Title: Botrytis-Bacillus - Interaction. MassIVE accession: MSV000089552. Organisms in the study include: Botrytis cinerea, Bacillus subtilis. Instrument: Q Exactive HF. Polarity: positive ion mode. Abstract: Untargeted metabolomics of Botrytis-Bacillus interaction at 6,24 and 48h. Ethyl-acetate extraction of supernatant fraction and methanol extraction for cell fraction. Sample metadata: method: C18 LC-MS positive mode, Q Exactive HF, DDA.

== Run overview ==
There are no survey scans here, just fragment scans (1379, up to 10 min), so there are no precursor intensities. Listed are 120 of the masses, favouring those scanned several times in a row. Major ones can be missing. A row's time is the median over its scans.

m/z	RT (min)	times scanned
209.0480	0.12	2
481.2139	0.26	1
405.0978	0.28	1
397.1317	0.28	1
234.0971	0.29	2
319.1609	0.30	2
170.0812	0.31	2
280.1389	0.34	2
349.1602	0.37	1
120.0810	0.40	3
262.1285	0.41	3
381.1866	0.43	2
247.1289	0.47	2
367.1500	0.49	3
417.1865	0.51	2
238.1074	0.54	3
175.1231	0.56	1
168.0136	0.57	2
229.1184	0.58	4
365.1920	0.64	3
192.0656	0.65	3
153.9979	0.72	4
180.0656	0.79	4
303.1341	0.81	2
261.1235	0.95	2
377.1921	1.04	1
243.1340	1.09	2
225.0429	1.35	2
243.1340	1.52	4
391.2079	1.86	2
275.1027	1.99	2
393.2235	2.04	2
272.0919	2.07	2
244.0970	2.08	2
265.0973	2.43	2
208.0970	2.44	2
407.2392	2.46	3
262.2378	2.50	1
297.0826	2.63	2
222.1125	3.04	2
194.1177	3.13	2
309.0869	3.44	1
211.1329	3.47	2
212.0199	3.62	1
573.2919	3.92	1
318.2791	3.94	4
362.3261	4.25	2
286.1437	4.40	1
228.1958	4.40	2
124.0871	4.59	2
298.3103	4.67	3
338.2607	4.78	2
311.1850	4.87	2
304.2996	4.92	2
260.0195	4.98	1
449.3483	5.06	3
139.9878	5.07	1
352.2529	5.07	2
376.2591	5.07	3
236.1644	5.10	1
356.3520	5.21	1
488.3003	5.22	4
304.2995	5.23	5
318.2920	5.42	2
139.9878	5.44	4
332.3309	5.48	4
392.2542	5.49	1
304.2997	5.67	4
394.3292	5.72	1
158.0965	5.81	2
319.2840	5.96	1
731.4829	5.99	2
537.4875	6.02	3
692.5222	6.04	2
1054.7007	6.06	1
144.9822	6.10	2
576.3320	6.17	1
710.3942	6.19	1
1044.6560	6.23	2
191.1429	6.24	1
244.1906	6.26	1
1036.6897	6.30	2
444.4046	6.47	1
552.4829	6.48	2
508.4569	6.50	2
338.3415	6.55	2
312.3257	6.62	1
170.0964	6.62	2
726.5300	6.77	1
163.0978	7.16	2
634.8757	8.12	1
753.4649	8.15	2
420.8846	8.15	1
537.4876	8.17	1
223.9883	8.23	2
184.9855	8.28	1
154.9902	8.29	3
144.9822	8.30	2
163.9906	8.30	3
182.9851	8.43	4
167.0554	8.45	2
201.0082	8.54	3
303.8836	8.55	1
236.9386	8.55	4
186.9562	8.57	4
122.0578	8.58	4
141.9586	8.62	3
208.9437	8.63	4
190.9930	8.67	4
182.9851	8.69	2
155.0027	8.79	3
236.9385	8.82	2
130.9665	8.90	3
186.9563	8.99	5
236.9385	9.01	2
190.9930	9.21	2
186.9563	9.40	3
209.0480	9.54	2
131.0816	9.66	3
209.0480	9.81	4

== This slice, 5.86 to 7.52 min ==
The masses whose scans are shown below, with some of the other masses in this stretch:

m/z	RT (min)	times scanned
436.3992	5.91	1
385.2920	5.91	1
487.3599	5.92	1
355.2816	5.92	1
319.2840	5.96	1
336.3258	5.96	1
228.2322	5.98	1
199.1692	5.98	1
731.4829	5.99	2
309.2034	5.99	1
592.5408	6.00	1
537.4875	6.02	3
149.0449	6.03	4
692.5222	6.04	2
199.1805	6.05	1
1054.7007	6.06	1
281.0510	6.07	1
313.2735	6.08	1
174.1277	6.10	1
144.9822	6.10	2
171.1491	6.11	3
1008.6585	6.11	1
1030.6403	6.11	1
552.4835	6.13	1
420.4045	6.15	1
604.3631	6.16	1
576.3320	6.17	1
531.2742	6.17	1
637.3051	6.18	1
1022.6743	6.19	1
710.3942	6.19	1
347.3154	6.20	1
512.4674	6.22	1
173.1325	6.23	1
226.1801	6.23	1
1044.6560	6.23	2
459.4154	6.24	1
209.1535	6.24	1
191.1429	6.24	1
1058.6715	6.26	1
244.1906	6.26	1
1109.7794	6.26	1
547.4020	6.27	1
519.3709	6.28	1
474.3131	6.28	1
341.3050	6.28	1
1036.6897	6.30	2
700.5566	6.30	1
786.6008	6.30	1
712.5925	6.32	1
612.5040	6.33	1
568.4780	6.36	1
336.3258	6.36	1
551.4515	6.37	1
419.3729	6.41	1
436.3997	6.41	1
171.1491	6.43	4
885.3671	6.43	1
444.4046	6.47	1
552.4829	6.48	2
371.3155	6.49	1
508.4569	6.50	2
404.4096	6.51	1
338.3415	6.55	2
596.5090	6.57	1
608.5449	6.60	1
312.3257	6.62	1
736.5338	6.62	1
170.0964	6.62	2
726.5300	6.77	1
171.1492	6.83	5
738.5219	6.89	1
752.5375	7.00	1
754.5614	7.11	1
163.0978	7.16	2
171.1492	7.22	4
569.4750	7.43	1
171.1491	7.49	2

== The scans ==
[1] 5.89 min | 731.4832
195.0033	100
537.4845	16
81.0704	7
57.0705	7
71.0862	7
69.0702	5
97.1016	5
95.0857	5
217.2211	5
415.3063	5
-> Ion C37H73NaO10P+, likely [M+Na]+ of C37H73O10P; structure open.
Annotated peaks: m/z 57.0705 C4H9+ | m/z 69.0702 C5H9+ | m/z 71.0862 C5H11+ | m/z 81.0704 C6H9+ | m/z 95.0857 C7H11+ | m/z 97.1016 C7H13+ | m/z 195.0033 C3H9NaO6P+ | m/z 415.3063 C23H43O6+

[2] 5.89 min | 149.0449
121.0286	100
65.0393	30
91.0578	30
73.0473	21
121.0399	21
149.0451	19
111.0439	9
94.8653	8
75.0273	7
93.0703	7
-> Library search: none. Formula: undetermined. Fragments with one fitting formula: 111.0439 C6H7O2+.

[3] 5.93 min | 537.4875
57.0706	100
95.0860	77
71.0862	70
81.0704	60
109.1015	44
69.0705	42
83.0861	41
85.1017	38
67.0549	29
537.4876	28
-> Ion formula probably C34H65O4+.
Annotated peaks: m/z 57.0706 C4H9+ | m/z 67.0549 C5H7+ | m/z 69.0705 C5H9+ | m/z 71.0862 C5H11+ | m/z 81.0704 C6H9+ | m/z 83.0861 C6H11+ | m/z 85.1017 C6H13+ | m/z 95.0860 C7H11+ | m/z 109.1015 C8H13+ | m/z 537.4876 C34H65O4+ precursor

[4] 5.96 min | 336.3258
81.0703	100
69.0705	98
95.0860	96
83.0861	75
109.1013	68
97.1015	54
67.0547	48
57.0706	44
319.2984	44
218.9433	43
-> Tentatively the lipid FA 22:2 amide (C22H41NO, [M+H]+).
Annotated peaks: m/z 57.0706 C4H9+ | m/z 67.0547 C5H7+ | m/z 69.0705 C5H9+ | m/z 81.0703 C6H9+ | m/z 83.0861 C6H11+ | m/z 95.0860 C7H11+ | m/z 97.1015 C7H13+ | m/z 109.1013 C8H13+

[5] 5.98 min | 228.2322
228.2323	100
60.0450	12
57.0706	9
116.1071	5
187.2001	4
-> Ion C14H30NO+, likely [M+H]+ of C14H29NO; structure open.
Annotated peaks: m/z 57.0706 C4H9+ | m/z 60.0450 C2H6NO+ | m/z 116.1071 C6H14NO+ | m/z 228.2323 C14H30NO+ precursor
Structure candidates for C14H29NO [M+H]+, most likely first: Tetradecanamide, CCCCCCCCCCCCCC(N)=O, p=38% | N-dodecylacetamide, CCCCCCCCCCCCNC(C)=O, p=6% | not listed, p=56%

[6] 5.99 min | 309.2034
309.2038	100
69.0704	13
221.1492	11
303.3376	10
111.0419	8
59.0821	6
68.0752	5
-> [M+Na]+ of C16H30O4; best candidate, uncertain: 2,2,4-Trimethyl-1,3-pentadienol diisobutyrate, CC(C)C(=O)OCC(C)(C)C(OC(=O)C(C)C)C(C)C.

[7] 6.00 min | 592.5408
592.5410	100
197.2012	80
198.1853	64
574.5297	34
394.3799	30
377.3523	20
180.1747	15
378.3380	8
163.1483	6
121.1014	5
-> [M+H]+ of C36H69N3O3; best candidate, uncertain: 1,14,27-triazacyclononatriacontane-2,15,28-trione, O=C1CCCCCCCCCCCNC(=O)CCCCCCCCCCCNC(=O)CCCCCCCCCCCN1.
Annotated peaks: m/z 121.1014 C9H13+ | m/z 163.1483 C12H19+ | m/z 180.1747 C12H22N+ | m/z 197.2012 C12H25N2+ | m/z 198.1853 C12H24NO+ | m/z 377.3523 C24H45N2O+ | m/z 378.3380 C24H44NO2+ | m/z 394.3799 C24H48N3O+ | m/z 592.5410 C36H70N3O3+ precursor
Structure candidates for C36H69N3O3 [M+H]+, most likely first: 1,14,27-triazacyclononatriacontane-2,15,28-trione, O=C1CCCCCCCCCCCNC(=O)CCCCCCCCCCCNC(=O)CCCCCCCCCCCN1, p=54% | not listed, p=46%

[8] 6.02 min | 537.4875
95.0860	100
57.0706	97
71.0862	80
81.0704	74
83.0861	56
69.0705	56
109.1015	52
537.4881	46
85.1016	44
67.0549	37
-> Ion formula probably C34H65O4+.
Annotated peaks: m/z 57.0706 C4H9+ | m/z 67.0549 C5H7+ | m/z 69.0705 C5H9+ | m/z 71.0862 C5H11+ | m/z 81.0704 C6H9+ | m/z 83.0861 C6H11+ | m/z 85.1016 C6H13+ | m/z 95.0860 C7H11+ | m/z 109.1015 C8H13+ | m/z 537.4881 C34H65O4+ precursor

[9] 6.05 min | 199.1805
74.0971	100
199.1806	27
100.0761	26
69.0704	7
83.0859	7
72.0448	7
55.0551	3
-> Composition C11H23N2O+; not identified further.
Annotated peaks: m/z 69.0704 C5H9+ | m/z 72.0448 C3H6NO+ | m/z 74.0971 C4H12N+ | m/z 83.0859 C6H11+ | m/z 100.0761 C5H10NO+ | m/z 199.1806 C11H23N2O+ precursor

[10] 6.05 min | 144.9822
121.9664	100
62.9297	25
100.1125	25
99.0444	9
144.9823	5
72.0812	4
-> Reads as inorganic or metal-containing ion.

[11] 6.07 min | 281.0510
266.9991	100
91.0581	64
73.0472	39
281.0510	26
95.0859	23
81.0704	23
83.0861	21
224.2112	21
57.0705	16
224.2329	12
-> Reads as siloxane background ion.

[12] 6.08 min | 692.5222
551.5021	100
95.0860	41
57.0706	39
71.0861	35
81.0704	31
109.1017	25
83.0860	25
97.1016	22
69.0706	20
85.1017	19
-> [M+H]+ of PE 32:0, C37H74NO8P (rule-based lipid annotation). Sum composition; the individual chains are not resolved.
Annotated peaks: m/z 57.0706 C4H9+ | m/z 69.0706 C5H9+ | m/z 71.0861 C5H11+ | m/z 81.0704 C6H9+ | m/z 83.0860 C6H11+ | m/z 85.1017 C6H13+ | m/z 95.0860 C7H11+ | m/z 97.1016 C7H13+ | m/z 109.1017 C8H13+

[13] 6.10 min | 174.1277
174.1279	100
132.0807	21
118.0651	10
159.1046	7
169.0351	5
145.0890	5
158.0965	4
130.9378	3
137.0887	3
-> [M+H]+ of C12H15N; best candidate, uncertain: 2,2,4-Trimethyl-1,2-dihydroquinoline, CC1=CC(C)(C)Nc2ccccc21. Class: Quinolines and derivatives.
Annotated peaks: m/z 118.0651 C8H8N+ | m/z 132.0807 C9H10N+ | m/z 145.0890 C10H11N+• | m/z 158.0965 C11H12N+ | m/z 159.1046 C11H13N+• | m/z 174.1279 C12H16N+ precursor
Structure candidates for C12H15N [M+H]+, most likely first: 2,2,4-Trimethyl-1,2-dihydroquinoline, CC1=CC(C)(C)Nc2ccccc21, p=65% | not listed, p=35%

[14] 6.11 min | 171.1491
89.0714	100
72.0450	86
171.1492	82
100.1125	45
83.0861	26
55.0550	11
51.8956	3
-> Ion C9H19N2O+, likely [M+H]+ of C9H18N2O; structure open.
Annotated peaks: m/z 55.0550 C4H7+ | m/z 72.0450 C3H6NO+ | m/z 83.0861 C6H11+ | m/z 89.0714 C3H9N2O+ | m/z 100.1125 C6H14N+ | m/z 171.1492 C9H19N2O+ precursor

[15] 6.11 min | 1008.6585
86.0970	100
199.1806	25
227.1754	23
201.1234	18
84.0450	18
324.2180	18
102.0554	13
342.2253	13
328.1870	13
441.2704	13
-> Ion C51H90N7O13+, likely [M+H]+ of C51H89N7O13; structure open.
Annotated peaks: m/z 84.0450 C4H6NO+ | m/z 86.0970 C5H12N+ | m/z 102.0554 C4H8NO2+ | m/z 199.1806 C11H23N2O+ | m/z 201.1234 C9H17N2O3+ | m/z 227.1754 C12H23N2O2+ | m/z 328.1870 C15H26N3O5+

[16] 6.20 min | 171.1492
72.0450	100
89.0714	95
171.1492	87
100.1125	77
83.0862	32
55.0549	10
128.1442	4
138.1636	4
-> Ion C9H19N2O+, likely [M+H]+ of C9H18N2O; structure open.
Annotated peaks: m/z 55.0549 C4H7+ | m/z 72.0450 C3H6NO+ | m/z 83.0862 C6H11+ | m/z 89.0714 C3H9N2O+ | m/z 100.1125 C6H14N+ | m/z 128.1442 C8H18N+ | m/z 171.1492 C9H19N2O+ precursor

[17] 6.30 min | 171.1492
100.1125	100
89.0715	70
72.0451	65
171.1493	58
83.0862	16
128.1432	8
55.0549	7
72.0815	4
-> Ion C9H19N2O+, likely [M+H]+ of C9H18N2O; structure open.
Annotated peaks: m/z 55.0549 C4H7+ | m/z 72.0451 C3H6NO+ | m/z 72.0815 C4H10N+ | m/z 83.0862 C6H11+ | m/z 89.0715 C3H9N2O+ | m/z 100.1125 C6H14N+ | m/z 128.1432 C8H18N+ | m/z 171.1493 C9H19N2O+ precursor

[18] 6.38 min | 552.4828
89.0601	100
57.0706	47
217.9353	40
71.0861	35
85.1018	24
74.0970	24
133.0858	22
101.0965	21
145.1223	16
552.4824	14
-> Composition C30H66NO7+; not identified further. Class: Organooxygen compounds.
Annotated peaks: m/z 57.0706 C4H9+ | m/z 71.0861 C5H11+ | m/z 85.1018 C6H13+ | m/z 101.0965 C6H13O+ | m/z 145.1223 C8H17O2+ | m/z 552.4824 C30H66NO7+ precursor

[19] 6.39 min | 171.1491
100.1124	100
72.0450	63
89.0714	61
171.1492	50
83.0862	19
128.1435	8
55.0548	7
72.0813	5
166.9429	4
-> Ion C9H19N2O+, likely [M+H]+ of C9H18N2O; structure open.
Annotated peaks: m/z 55.0548 C4H7+ | m/z 72.0450 C3H6NO+ | m/z 72.0813 C4H10N+ | m/z 83.0862 C6H11+ | m/z 89.0714 C3H9N2O+ | m/z 100.1124 C6H14N+ | m/z 128.1435 C8H18N+ | m/z 171.1492 C9H19N2O+ precursor

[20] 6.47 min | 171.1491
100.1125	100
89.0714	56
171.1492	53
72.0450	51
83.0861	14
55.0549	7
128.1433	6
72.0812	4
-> Ion C9H19N2O+, likely [M+H]+ of C9H18N2O; structure open.
Annotated peaks: m/z 55.0549 C4H7+ | m/z 72.0450 C3H6NO+ | m/z 72.0812 C4H10N+ | m/z 83.0861 C6H11+ | m/z 89.0714 C3H9N2O+ | m/z 100.1125 C6H14N+ | m/z 128.1433 C8H18N+ | m/z 171.1492 C9H19N2O+ precursor

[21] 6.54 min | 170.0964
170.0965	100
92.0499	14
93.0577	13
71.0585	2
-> Composition C12H12N+; not identified further.
Annotated peaks: m/z 92.0499 C6H6N+ | m/z 93.0577 C6H7N+• | m/z 170.0965 C12H12N+ precursor

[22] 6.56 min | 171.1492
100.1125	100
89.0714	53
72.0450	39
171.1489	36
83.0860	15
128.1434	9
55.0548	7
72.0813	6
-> Ion C9H19N2O+, likely [M+H]+ of C9H18N2O; structure open.
Annotated peaks: m/z 55.0548 C4H7+ | m/z 72.0450 C3H6NO+ | m/z 72.0813 C4H10N+ | m/z 83.0860 C6H11+ | m/z 89.0714 C3H9N2O+ | m/z 100.1125 C6H14N+ | m/z 128.1434 C8H18N+ | m/z 171.1489 C9H19N2O+ precursor

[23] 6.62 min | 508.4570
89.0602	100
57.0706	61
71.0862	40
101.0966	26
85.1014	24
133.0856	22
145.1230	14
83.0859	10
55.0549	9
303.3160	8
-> Ion C28H62NO6+, likely [M+NH4]+ of C28H58O6; structure open.
Annotated peaks: m/z 55.0549 C4H7+ | m/z 57.0706 C4H9+ | m/z 71.0862 C5H11+ | m/z 83.0859 C6H11+ | m/z 85.1014 C6H13+ | m/z 101.0966 C6H13O+ | m/z 145.1230 C8H17O2+
Structure candidates for C28H58O6 [M+NH4]+, most likely first: 2-[2-[2-[2-(2-octadecoxyethoxy)ethoxy]ethoxy]ethoxy]ethanol, CCCCCCCCCCCCCCCCCCOCCOCCOCCOCCOCCO, p=49% | not listed, p=51%

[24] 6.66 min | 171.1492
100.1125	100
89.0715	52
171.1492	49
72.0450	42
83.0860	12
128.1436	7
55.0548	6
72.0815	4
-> Ion C9H19N2O+, likely [M+H]+ of C9H18N2O; structure open.
Annotated peaks: m/z 55.0548 C4H7+ | m/z 72.0450 C3H6NO+ | m/z 72.0815 C4H10N+ | m/z 83.0860 C6H11+ | m/z 89.0715 C3H9N2O+ | m/z 100.1125 C6H14N+ | m/z 128.1436 C8H18N+ | m/z 171.1492 C9H19N2O+ precursor

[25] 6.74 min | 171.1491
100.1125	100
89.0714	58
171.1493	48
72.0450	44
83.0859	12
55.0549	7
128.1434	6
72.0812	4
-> Ion C9H19N2O+, likely [M+H]+ of C9H18N2O; structure open.
Annotated peaks: m/z 55.0549 C4H7+ | m/z 72.0450 C3H6NO+ | m/z 83.0859 C6H11+ | m/z 89.0714 C3H9N2O+ | m/z 100.1125 C6H14N+ | m/z 128.1434 C8H18N+ | m/z 171.1493 C9H19N2O+ precursor

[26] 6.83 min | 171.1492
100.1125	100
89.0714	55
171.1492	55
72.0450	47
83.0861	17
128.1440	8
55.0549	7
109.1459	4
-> Ion C9H19N2O+, likely [M+H]+ of C9H18N2O; structure open.
Annotated peaks: m/z 55.0549 C4H7+ | m/z 72.0450 C3H6NO+ | m/z 83.0861 C6H11+ | m/z 89.0714 C3H9N2O+ | m/z 100.1125 C6H14N+ | m/z 128.1440 C8H18N+ | m/z 171.1492 C9H19N2O+ precursor

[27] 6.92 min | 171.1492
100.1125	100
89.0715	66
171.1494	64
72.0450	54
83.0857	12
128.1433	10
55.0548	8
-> Ion C9H19N2O+, likely [M+H]+ of C9H18N2O; structure open.
Annotated peaks: m/z 55.0548 C4H7+ | m/z 72.0450 C3H6NO+ | m/z 83.0857 C6H11+ | m/z 89.0715 C3H9N2O+ | m/z 100.1125 C6H14N+ | m/z 128.1433 C8H18N+ | m/z 171.1494 C9H19N2O+ precursor

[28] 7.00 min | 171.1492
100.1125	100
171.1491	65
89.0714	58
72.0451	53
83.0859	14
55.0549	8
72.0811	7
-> Ion C9H19N2O+, likely [M+H]+ of C9H18N2O; structure open.
Annotated peaks: m/z 55.0549 C4H7+ | m/z 72.0451 C3H6NO+ | m/z 72.0811 C4H10N+ | m/z 83.0859 C6H11+ | m/z 89.0714 C3H9N2O+ | m/z 100.1125 C6H14N+ | m/z 171.1491 C9H19N2O+ precursor

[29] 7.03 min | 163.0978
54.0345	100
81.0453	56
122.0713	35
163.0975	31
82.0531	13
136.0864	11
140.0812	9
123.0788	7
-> Composition C8H11N4+; not identified further.
Annotated peaks: m/z 54.0345 C3H4N+ | m/z 81.0453 C4H5N2+ | m/z 122.0713 C6H8N3+ | m/z 136.0864 C7H10N3+ | m/z 163.0975 C8H11N4+ precursor

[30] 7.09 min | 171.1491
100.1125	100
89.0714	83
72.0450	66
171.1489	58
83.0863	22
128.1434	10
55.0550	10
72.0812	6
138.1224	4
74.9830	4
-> Ion C9H19N2O+, likely [M+H]+ of C9H18N2O; structure open.
Annotated peaks: m/z 55.0550 C4H7+ | m/z 72.0450 C3H6NO+ | m/z 72.0812 C4H10N+ | m/z 83.0863 C6H11+ | m/z 89.0714 C3H9N2O+ | m/z 100.1125 C6H14N+ | m/z 128.1434 C8H18N+ | m/z 171.1489 C9H19N2O+ precursor

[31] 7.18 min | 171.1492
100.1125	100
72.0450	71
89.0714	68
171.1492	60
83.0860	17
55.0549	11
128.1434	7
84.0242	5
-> Ion C9H19N2O+, likely [M+H]+ of C9H18N2O; structure open.
Annotated peaks: m/z 55.0549 C4H7+ | m/z 72.0450 C3H6NO+ | m/z 83.0860 C6H11+ | m/z 89.0714 C3H9N2O+ | m/z 100.1125 C6H14N+ | m/z 128.1434 C8H18N+ | m/z 171.1492 C9H19N2O+ precursor

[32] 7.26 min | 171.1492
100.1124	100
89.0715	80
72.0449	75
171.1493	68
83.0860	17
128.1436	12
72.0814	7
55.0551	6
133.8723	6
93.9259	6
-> Ion C9H19N2O+, likely [M+H]+ of C9H18N2O; structure open.
Annotated peaks: m/z 55.0551 C4H7+ | m/z 72.0449 C3H6NO+ | m/z 72.0814 C4H10N+ | m/z 83.0860 C6H11+ | m/z 89.0715 C3H9N2O+ | m/z 100.1124 C6H14N+ | m/z 128.1436 C8H18N+ | m/z 171.1493 C9H19N2O+ precursor

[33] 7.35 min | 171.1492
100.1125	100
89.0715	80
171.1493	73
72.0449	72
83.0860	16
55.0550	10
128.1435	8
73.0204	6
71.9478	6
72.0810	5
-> Ion C9H19N2O+, likely [M+H]+ of C9H18N2O; structure open.
Annotated peaks: m/z 55.0550 C4H7+ | m/z 72.0449 C3H6NO+ | m/z 72.0810 C4H10N+ | m/z 83.0860 C6H11+ | m/z 89.0715 C3H9N2O+ | m/z 100.1125 C6H14N+ | m/z 128.1435 C8H18N+ | m/z 171.1493 C9H19N2O+ precursor

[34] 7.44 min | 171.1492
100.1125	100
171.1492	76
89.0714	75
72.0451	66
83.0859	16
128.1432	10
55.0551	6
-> Ion C9H19N2O+, likely [M+H]+ of C9H18N2O; structure open.
Annotated peaks: m/z 55.0551 C4H7+ | m/z 72.0451 C3H6NO+ | m/z 83.0859 C6H11+ | m/z 89.0714 C3H9N2O+ | m/z 100.1125 C6H14N+ | m/z 128.1432 C8H18N+ | m/z 171.1492 C9H19N2O+ precursor

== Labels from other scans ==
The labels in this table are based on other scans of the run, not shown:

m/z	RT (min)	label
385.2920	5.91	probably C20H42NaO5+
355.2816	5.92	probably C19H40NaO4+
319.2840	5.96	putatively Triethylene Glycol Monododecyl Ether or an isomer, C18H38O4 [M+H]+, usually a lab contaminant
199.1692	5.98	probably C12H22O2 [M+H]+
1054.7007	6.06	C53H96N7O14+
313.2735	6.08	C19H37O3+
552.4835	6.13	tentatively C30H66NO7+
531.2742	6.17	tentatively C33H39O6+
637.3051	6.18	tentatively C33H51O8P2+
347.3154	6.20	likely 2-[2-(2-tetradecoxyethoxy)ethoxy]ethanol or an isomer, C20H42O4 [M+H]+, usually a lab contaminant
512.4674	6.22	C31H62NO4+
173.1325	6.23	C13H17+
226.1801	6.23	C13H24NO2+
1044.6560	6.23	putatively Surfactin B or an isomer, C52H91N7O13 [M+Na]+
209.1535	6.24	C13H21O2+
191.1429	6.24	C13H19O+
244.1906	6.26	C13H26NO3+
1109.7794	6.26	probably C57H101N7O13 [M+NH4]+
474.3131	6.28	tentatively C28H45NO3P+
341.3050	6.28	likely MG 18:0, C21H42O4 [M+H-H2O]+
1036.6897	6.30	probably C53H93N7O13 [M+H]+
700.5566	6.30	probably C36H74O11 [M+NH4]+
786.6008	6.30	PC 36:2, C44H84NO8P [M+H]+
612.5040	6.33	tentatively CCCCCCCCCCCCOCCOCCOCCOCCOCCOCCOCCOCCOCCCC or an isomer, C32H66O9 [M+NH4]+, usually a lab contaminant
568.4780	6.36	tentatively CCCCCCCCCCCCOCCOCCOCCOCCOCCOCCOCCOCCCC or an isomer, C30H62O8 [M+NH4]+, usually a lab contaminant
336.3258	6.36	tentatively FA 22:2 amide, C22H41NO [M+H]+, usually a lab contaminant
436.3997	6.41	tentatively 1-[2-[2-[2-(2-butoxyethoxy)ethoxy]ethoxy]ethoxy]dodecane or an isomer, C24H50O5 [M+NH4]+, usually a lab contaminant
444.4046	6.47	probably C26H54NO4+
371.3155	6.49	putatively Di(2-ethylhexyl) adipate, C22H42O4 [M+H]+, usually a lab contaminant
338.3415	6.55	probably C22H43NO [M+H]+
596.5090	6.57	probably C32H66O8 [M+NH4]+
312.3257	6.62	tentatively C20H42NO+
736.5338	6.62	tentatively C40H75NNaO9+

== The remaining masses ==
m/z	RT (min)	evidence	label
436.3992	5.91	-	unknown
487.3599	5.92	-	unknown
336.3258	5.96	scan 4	tentatively FA 22:2 amide, C22H41NO [M+H]+, usually a lab contaminant
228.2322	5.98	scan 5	probably C14H29NO [M+H]+
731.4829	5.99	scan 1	probably C37H73O10P [M+Na]+
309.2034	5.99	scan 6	tentatively 2,2,4-Trimethyl-1,3-pentadienol diisobutyrate, C16H30O4 [M+Na]+, usually a lab contaminant
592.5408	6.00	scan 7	tentatively 1,14,27-triazacyclononatriacontane-2,15,28-trione, C36H69N3O3 [M+H]+, usually a lab contaminant
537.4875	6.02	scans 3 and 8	tentatively C34H65O4+
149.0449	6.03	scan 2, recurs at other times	unknown (perhaps background, or a peak's tail)
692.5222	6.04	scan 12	PE 32:0, C37H74NO8P [M+H]+
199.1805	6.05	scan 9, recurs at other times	C11H23N2O+ (perhaps background, or a peak's tail)
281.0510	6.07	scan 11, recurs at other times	probably a siloxane background ion (perhaps background, or a peak's tail)
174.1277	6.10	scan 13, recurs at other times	tentatively 2,2,4-Trimethyl-1,2-dihydroquinoline, C12H15N [M+H]+, usually a lab contaminant (perhaps background, or a peak's tail)
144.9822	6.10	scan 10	probably an inorganic or metal-containing ion
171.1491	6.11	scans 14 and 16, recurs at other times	probably C9H18N2O [M+H]+ (perhaps background, or a peak's tail)
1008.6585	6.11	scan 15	probably C51H89N7O13 [M+H]+
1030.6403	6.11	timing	probably [M+Na]+ of the molecule that gives 1008.6585 (C51H89N7O13)
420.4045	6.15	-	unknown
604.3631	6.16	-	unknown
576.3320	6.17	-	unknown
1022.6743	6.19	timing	probably [M+H]+ of the molecule that gives 1044.6560 (putatively Surfactin B or an isomer)
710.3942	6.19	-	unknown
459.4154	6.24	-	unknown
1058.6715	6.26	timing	probably [M+Na]+ of the molecule that gives 1036.6897 (C53H93N7O13)
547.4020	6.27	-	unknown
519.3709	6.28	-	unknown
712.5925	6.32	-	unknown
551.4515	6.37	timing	probably [M+H]+ of the molecule that gives 568.4780 (tentatively CCCCCCCCCCCCOCCOCCOCCOCCOCCOCCOCCOCCCC or an isomer), usually a lab contaminant
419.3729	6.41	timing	probably [M+H]+ of the molecule that gives 436.3997 (C24H50O5), usually a lab contaminant
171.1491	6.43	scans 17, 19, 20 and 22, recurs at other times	probably C9H18N2O [M+H]+ (perhaps background, or a peak's tail)
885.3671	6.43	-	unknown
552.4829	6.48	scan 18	C30H66NO7+
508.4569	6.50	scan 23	probably C28H58O6 [M+NH4]+
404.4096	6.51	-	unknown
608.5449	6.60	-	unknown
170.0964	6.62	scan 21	C12H12N+
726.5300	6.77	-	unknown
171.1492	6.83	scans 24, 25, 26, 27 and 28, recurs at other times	probably C9H18N2O [M+H]+ (perhaps background, or a peak's tail)
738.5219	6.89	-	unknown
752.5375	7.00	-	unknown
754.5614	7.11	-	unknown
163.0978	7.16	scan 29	C8H11N4+
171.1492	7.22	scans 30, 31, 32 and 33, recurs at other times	probably C9H18N2O [M+H]+ (perhaps background, or a peak's tail)
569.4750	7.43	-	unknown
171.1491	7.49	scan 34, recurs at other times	probably C9H18N2O [M+H]+ (perhaps background, or a peak's tail)

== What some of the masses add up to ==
- At 6.11 min, 2 masses probably come from one molecule, C51H89N7O13: 1008.6585 [M+H]+ and 1030.6403 [M+Na]+.
- At 6.23 min, 2 masses probably come from one molecule, putatively Surfactin B or an isomer (C52H91N7O13): 1044.6560 [M+Na]+ and 1022.6743 [M+H]+.
- At 6.30 min, 2 masses probably come from one molecule, C53H93N7O13: 1036.6897 [M+H]+ and 1058.6715 [M+Na]+.
- At 6.36 min, 2 masses probably come from one molecule, tentatively CCCCCCCCCCCCOCCOCCOCCOCCOCCOCCOCCOCCCC or an isomer (C30H62O8), usually a lab contaminant: 568.4780 [M+NH4]+ and 551.4515 [M+H]+.
- At 6.41 min, 2 masses probably come from one molecule, tentatively 1-[2-[2-[2-(2-butoxyethoxy)ethoxy]ethoxy]ethoxy]dodecane or an isomer (C24H50O5), usually a lab contaminant: 436.3997 [M+NH4]+ and 419.3729 [M+H]+.